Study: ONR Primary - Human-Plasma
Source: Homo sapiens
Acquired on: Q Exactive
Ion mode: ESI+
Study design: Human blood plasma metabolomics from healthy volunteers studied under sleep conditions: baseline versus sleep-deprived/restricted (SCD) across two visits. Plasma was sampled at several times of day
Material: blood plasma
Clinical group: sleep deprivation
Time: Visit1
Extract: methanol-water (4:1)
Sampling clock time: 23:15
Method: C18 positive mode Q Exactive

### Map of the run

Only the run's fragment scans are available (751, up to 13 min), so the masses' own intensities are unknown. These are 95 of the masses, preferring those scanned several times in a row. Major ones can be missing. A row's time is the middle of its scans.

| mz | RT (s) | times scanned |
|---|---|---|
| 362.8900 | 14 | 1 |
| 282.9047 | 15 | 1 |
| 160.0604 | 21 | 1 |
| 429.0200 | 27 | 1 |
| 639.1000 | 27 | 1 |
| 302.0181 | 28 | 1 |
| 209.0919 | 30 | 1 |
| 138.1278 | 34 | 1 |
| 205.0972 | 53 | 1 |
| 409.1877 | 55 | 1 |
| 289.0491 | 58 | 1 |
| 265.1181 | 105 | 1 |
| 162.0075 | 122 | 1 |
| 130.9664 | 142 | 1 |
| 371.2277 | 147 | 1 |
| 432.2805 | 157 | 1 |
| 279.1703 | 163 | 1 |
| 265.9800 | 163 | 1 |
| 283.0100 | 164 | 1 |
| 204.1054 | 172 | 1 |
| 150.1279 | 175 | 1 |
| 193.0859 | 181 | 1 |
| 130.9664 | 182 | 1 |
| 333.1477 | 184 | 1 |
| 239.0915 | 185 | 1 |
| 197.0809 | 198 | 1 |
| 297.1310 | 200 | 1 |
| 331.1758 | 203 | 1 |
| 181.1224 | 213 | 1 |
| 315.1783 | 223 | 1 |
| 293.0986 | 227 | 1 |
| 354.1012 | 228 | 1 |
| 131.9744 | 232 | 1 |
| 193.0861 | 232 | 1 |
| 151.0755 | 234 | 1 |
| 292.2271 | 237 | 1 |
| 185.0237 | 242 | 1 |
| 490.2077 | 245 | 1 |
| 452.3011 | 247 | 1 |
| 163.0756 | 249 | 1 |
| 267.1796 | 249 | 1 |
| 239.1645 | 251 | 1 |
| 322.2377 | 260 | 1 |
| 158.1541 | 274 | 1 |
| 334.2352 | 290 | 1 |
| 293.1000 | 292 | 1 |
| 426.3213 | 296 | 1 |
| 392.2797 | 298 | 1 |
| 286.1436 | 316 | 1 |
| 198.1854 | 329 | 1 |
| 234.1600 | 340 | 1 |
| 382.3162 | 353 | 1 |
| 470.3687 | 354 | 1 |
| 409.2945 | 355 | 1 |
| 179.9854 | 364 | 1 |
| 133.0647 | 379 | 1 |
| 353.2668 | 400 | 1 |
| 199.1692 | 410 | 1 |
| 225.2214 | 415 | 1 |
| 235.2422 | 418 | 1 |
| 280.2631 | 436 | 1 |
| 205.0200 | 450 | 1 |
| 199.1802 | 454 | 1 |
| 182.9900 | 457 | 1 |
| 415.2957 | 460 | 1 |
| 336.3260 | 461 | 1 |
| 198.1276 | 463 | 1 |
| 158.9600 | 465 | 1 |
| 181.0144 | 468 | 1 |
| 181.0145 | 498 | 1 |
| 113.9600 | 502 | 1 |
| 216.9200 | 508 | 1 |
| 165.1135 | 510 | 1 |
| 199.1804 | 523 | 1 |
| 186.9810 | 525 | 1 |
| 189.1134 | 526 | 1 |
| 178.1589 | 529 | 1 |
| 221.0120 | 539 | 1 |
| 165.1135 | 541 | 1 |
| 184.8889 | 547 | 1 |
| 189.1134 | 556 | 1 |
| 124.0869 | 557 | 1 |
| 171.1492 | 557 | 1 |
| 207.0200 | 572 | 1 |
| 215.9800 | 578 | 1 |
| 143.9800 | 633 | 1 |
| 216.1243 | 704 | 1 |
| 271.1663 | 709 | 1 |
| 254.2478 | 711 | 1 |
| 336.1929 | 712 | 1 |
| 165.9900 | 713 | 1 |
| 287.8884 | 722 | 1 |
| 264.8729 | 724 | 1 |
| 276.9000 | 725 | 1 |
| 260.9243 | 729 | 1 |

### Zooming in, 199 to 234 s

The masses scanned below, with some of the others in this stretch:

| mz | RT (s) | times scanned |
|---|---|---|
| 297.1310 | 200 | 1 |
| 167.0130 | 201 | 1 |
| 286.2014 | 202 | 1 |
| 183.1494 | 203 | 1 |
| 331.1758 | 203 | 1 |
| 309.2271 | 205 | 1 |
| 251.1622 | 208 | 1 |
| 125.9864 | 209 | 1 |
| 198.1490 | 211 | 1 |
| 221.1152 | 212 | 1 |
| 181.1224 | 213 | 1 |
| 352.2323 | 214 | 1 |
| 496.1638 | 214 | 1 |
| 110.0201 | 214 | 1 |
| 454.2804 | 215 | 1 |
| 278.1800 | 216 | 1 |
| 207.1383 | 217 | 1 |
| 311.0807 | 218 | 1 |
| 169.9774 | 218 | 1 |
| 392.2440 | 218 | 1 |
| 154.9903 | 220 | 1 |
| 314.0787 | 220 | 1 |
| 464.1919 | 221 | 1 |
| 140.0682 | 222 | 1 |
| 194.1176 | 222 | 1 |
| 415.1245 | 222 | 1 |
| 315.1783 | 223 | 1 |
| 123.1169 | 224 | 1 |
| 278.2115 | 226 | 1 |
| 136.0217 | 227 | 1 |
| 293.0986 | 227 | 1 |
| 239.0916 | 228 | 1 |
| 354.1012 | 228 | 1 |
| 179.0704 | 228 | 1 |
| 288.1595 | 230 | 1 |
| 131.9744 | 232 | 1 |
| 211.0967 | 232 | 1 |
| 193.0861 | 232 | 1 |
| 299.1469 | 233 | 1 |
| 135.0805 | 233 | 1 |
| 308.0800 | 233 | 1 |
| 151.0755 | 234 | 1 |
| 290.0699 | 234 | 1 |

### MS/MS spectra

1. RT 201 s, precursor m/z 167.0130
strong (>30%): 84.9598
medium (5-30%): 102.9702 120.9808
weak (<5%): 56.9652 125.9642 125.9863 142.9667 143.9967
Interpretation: Reads as inorganic or metal-containing ion. (p = 0.80)

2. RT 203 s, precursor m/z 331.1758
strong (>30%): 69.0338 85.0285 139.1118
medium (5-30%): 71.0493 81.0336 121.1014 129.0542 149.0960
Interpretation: Best ion formula, uncertain: C16H27O7+. This scan alone may not settle the call. (p = 0.72).
Annotated peaks: 69.0338 C4H5O+ | 71.0493 C4H7O+ | 81.0336 C5H5O+ | 85.0285 C4H5O2+ | 121.1014 C9H13+ | 129.0542 C6H9O3+ | 139.1118 C9H15O+ | 149.0960 C10H13O+

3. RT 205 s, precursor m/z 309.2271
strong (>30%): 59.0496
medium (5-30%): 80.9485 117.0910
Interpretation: [M+H]+ of C15H32O6; best candidate, uncertain: PPG (5), CC(O)COC(C)COC(C)COC(C)COC(C)CO. (p = 0.58). Class: Organooxygen compounds.
Possible structures for C15H32O6 [M+H]+ (probability): PPG (5), CC(O)COC(C)COC(C)COC(C)COC(C)CO, p=0.58 | CC(O)COC(C)COCC(C)OCC(C)OCC(C)O, p=0.10 | CC(O)COCC(C)OC(C)COCC(C)OC(C)CO, p=0.08 | something else, p=0.24
Annotated peaks: 59.0496 C3H7O+ | 117.0910 C6H13O2+

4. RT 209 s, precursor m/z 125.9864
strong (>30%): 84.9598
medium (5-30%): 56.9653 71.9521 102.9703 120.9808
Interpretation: Likely calcium adduct ion: CaC3H4NO2+. (p = 0.65)

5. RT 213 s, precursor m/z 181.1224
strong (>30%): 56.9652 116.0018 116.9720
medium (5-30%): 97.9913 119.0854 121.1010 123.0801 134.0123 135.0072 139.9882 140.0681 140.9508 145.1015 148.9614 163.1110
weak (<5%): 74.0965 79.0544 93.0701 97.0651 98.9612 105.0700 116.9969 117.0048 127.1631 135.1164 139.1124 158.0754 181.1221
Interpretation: Best ion formula, uncertain: C11H17O2+. Another ion of the same compound would help confirm this. Much of the strong signal is not assigned to this ion.

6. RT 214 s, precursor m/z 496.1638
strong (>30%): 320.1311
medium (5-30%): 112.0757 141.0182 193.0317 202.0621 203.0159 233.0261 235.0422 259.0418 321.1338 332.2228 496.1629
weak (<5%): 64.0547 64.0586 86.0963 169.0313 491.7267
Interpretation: Mass differences fit C6H8O6 to 320.1311. Tentative formulas, best first: C23H30NO9S+ 0.74. Assuming C23H30NO9S+: fragments: 332.2228 C20H30NO3+, 320.1311 C17H22NO3S+, 259.0418 C14H11O3S+, 235.0422 C12H11O3S+, 233.0261 C12H9O3S+, 203.0159 C11H7O2S+, 193.0317 C10H9O2S+, 169.0313 C8H9O2S+, 141.0182 C6H5O4+. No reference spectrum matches.

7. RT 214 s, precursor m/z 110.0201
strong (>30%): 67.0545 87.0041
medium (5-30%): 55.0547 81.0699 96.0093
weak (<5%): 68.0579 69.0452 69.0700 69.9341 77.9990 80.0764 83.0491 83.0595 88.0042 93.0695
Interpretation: Reads as inorganic or metal-containing ion. This scan alone may not settle the call. (p = 0.90)

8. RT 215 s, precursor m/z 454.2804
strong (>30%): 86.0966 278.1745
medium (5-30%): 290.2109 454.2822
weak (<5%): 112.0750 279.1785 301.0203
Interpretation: Best ion formula, uncertain: C24H40NO7+. This scan alone may not settle the call. (p = 0.69).
Possible structures for C24H39NO7 [M+H]+ (probability): Delcosine, CCN1CC2(COC)CCC(O)C34C5CC6C(OC)CC(O)(C5C6O)C(O)(C(OC)C23)C14, p=0.21 | CCN1CC2(COC)CCC(O)C34C5CC6(O)C(OC)CC(O)(C5C6OC)C(C(O)C23)C14, p=0.03 | something else, p=0.76
Annotated peaks: 86.0966 C5H12N+ | 112.0750 C6H10NO+ | 278.1745 C16H24NO3+ | 290.2109 C18H28NO2+ | 454.2822 C24H40NO7+ (precursor)

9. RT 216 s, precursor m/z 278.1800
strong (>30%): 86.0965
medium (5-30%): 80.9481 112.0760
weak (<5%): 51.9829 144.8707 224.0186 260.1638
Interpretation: Small ions: 86.0965 C5H12N+. Possible markers: 86.0965 (leucine or isoleucine immonium). No confident formula. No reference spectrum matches.

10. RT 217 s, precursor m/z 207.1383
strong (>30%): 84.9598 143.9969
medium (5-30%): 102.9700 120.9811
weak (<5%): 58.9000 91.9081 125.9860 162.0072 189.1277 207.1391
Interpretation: Best ion formula, uncertain: C13H19O2+. Another ion of the same compound would help confirm this. Much of the strong signal is not assigned to this ion.

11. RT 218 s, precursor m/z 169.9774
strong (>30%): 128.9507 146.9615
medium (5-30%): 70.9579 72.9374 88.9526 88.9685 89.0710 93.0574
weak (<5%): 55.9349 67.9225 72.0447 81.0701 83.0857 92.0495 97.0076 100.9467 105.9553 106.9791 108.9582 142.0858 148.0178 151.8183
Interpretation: Reads as inorganic or metal-containing ion. (p = 0.80)

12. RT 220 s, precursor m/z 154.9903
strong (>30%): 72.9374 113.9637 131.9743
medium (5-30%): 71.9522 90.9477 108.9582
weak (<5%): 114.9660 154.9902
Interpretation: Reads as inorganic or metal-containing ion. (p = 0.80)

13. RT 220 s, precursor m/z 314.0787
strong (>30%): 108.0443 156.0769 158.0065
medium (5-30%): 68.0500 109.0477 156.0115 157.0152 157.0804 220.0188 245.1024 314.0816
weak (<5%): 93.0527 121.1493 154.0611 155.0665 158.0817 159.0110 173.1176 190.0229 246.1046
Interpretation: Small ions: 156.0769 C6H10N3O2+, 108.0443 C6H6NO+, 68.0500 C4H6N+. No confident formula. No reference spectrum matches.

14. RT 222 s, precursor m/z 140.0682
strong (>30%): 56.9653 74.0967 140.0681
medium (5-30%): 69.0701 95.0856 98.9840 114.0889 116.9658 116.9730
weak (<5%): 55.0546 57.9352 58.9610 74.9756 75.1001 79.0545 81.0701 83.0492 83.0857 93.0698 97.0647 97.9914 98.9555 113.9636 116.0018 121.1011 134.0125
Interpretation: Best ion formula, uncertain: C5H11NNaO2+. The call may need more than this one scan. Much of the strong signal is not assigned to this ion.

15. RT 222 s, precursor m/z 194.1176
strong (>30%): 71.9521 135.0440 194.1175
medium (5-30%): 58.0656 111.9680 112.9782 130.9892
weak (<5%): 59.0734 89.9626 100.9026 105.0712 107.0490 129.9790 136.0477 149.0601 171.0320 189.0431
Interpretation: Ion C11H16NO2+, likely [M]+ of C11H16NO2; structure open. (p = 0.81).
Possible structures for C11H16NO2 [M]+ (probability): (4-carboxyphenyl)methyl-trimethylazanium, C[N+](C)(C)Cc1ccc(C(=O)O)cc1, p=0.48 | (3-carboxyphenyl)methyl-trimethylazanium, C[N+](C)(C)Cc1cccc(C(=O)O)c1, p=0.03 | something else, p=0.49
Annotated peaks: 58.0656 C3H8N+ | 135.0440 C8H7O2+ (loss of C3H9N) | 194.1175 C11H16NO2+ (precursor)

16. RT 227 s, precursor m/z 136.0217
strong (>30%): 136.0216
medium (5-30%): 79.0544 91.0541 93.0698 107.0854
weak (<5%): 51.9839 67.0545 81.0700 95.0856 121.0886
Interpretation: Best ion formula, uncertain: C7H6NS+.

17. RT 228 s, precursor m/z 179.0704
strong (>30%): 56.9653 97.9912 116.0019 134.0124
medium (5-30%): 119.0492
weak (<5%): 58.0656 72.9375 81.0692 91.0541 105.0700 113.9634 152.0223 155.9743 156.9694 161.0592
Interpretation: Composition C10H11O3+; not identified further. May be an in-source fragment. Much of the strong signal is not assigned to this ion.

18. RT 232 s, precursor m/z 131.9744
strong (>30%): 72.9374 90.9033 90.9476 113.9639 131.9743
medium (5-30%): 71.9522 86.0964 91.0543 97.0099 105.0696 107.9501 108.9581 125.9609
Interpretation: Reads as inorganic or metal-containing ion. (p = 0.80)

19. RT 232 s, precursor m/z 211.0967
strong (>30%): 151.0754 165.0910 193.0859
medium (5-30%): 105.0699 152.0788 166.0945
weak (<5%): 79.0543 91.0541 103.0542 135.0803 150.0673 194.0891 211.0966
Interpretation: [M+H]+ of C11H14O4; a weak lead is 3-(3,5-dimethoxyphenyl)propanoic acid, COc1cc(CCC(=O)O)cc(OC)c1 or something close to it. (p = 0.51). Class: Phenylpropanoic acids.
Possible structures for C11H14O4 [M+H]+ (probability): 3-(3,5-dimethoxyphenyl)propanoic acid, COc1cc(CCC(=O)O)cc(OC)c1, p=0.38 | something else, p=0.62
Annotated peaks: 105.0699 C8H9+ | 151.0754 C9H11O2+ (loss of C2H4O2) | 165.0910 C10H13O2+ (loss of CH2O2) | 193.0859 C11H13O3+ (loss of H2O) | 211.0966 C11H15O4+ (precursor)

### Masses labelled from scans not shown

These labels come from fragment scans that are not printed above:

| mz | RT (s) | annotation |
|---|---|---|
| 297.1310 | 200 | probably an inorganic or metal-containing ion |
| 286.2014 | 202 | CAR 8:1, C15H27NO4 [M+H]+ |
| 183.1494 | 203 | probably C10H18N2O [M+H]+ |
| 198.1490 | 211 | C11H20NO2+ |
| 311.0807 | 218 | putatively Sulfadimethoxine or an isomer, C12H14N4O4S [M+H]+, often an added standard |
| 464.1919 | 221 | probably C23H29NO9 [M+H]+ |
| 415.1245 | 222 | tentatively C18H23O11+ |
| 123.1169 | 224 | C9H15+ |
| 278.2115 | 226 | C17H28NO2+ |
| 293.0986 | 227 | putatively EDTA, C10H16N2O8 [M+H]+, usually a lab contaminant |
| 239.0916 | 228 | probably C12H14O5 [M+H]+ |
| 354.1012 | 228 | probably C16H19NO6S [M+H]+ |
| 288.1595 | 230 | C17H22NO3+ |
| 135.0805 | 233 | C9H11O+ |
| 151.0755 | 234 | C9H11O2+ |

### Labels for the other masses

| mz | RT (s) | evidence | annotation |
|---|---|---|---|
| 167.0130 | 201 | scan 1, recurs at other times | probably an inorganic or metal-containing ion (perhaps background, or a peak's tail) |
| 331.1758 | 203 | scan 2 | tentatively C16H27O7+ |
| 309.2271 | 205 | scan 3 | tentatively PPG (5), C15H32O6 [M+H]+, usually a lab contaminant |
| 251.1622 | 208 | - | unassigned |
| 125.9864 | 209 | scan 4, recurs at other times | probably a calcium adduct ion (perhaps background, or a peak's tail) |
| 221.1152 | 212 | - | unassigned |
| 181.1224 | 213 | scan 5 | tentatively C11H17O2+ (the spectrum may be mixed) |
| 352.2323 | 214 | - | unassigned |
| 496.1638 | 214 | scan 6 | unassigned |
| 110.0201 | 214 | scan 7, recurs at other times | probably an inorganic or metal-containing ion (perhaps background, or a peak's tail) |
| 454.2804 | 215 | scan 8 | tentatively C24H40NO7+ |
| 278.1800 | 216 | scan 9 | unassigned |
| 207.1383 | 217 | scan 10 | tentatively C13H19O2+ (the spectrum may be mixed) |
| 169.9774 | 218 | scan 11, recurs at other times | probably an inorganic or metal-containing ion (perhaps background, or a peak's tail) |
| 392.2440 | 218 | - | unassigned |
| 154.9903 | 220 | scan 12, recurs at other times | probably an inorganic or metal-containing ion (perhaps background, or a peak's tail) |
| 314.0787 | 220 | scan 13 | unassigned |
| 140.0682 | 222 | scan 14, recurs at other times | tentatively C5H11NNaO2+ (the spectrum may be mixed) (perhaps background, or a peak's tail) |
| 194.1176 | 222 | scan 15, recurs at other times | probably C11H16NO2 [M]+ (perhaps background, or a peak's tail) |
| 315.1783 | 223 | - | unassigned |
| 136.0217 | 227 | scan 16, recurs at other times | tentatively C7H6NS+ (perhaps background, or a peak's tail) |
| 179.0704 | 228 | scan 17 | probably C10H11O3+ (the spectrum may be mixed) |
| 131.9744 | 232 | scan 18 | probably an inorganic or metal-containing ion |
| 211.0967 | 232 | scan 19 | tentatively 3-(3,5-dimethoxyphenyl)propanoic acid or an isomer, C11H14O4 [M+H]+ |
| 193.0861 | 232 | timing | probably [M+H-H2O]+ of the molecule that gives 211.0967 (tentatively 3-(3,5-dimethoxyphenyl)propanoic acid or an isomer) |
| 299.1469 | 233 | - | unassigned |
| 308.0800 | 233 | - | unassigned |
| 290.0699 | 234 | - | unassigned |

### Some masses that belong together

- At 232 s, 2 masses probably come from one molecule, tentatively 3-(3,5-dimethoxyphenyl)propanoic acid or an isomer (C11H14O4): 211.0967 [M+H]+ and 193.0861 [M+H-H2O]+.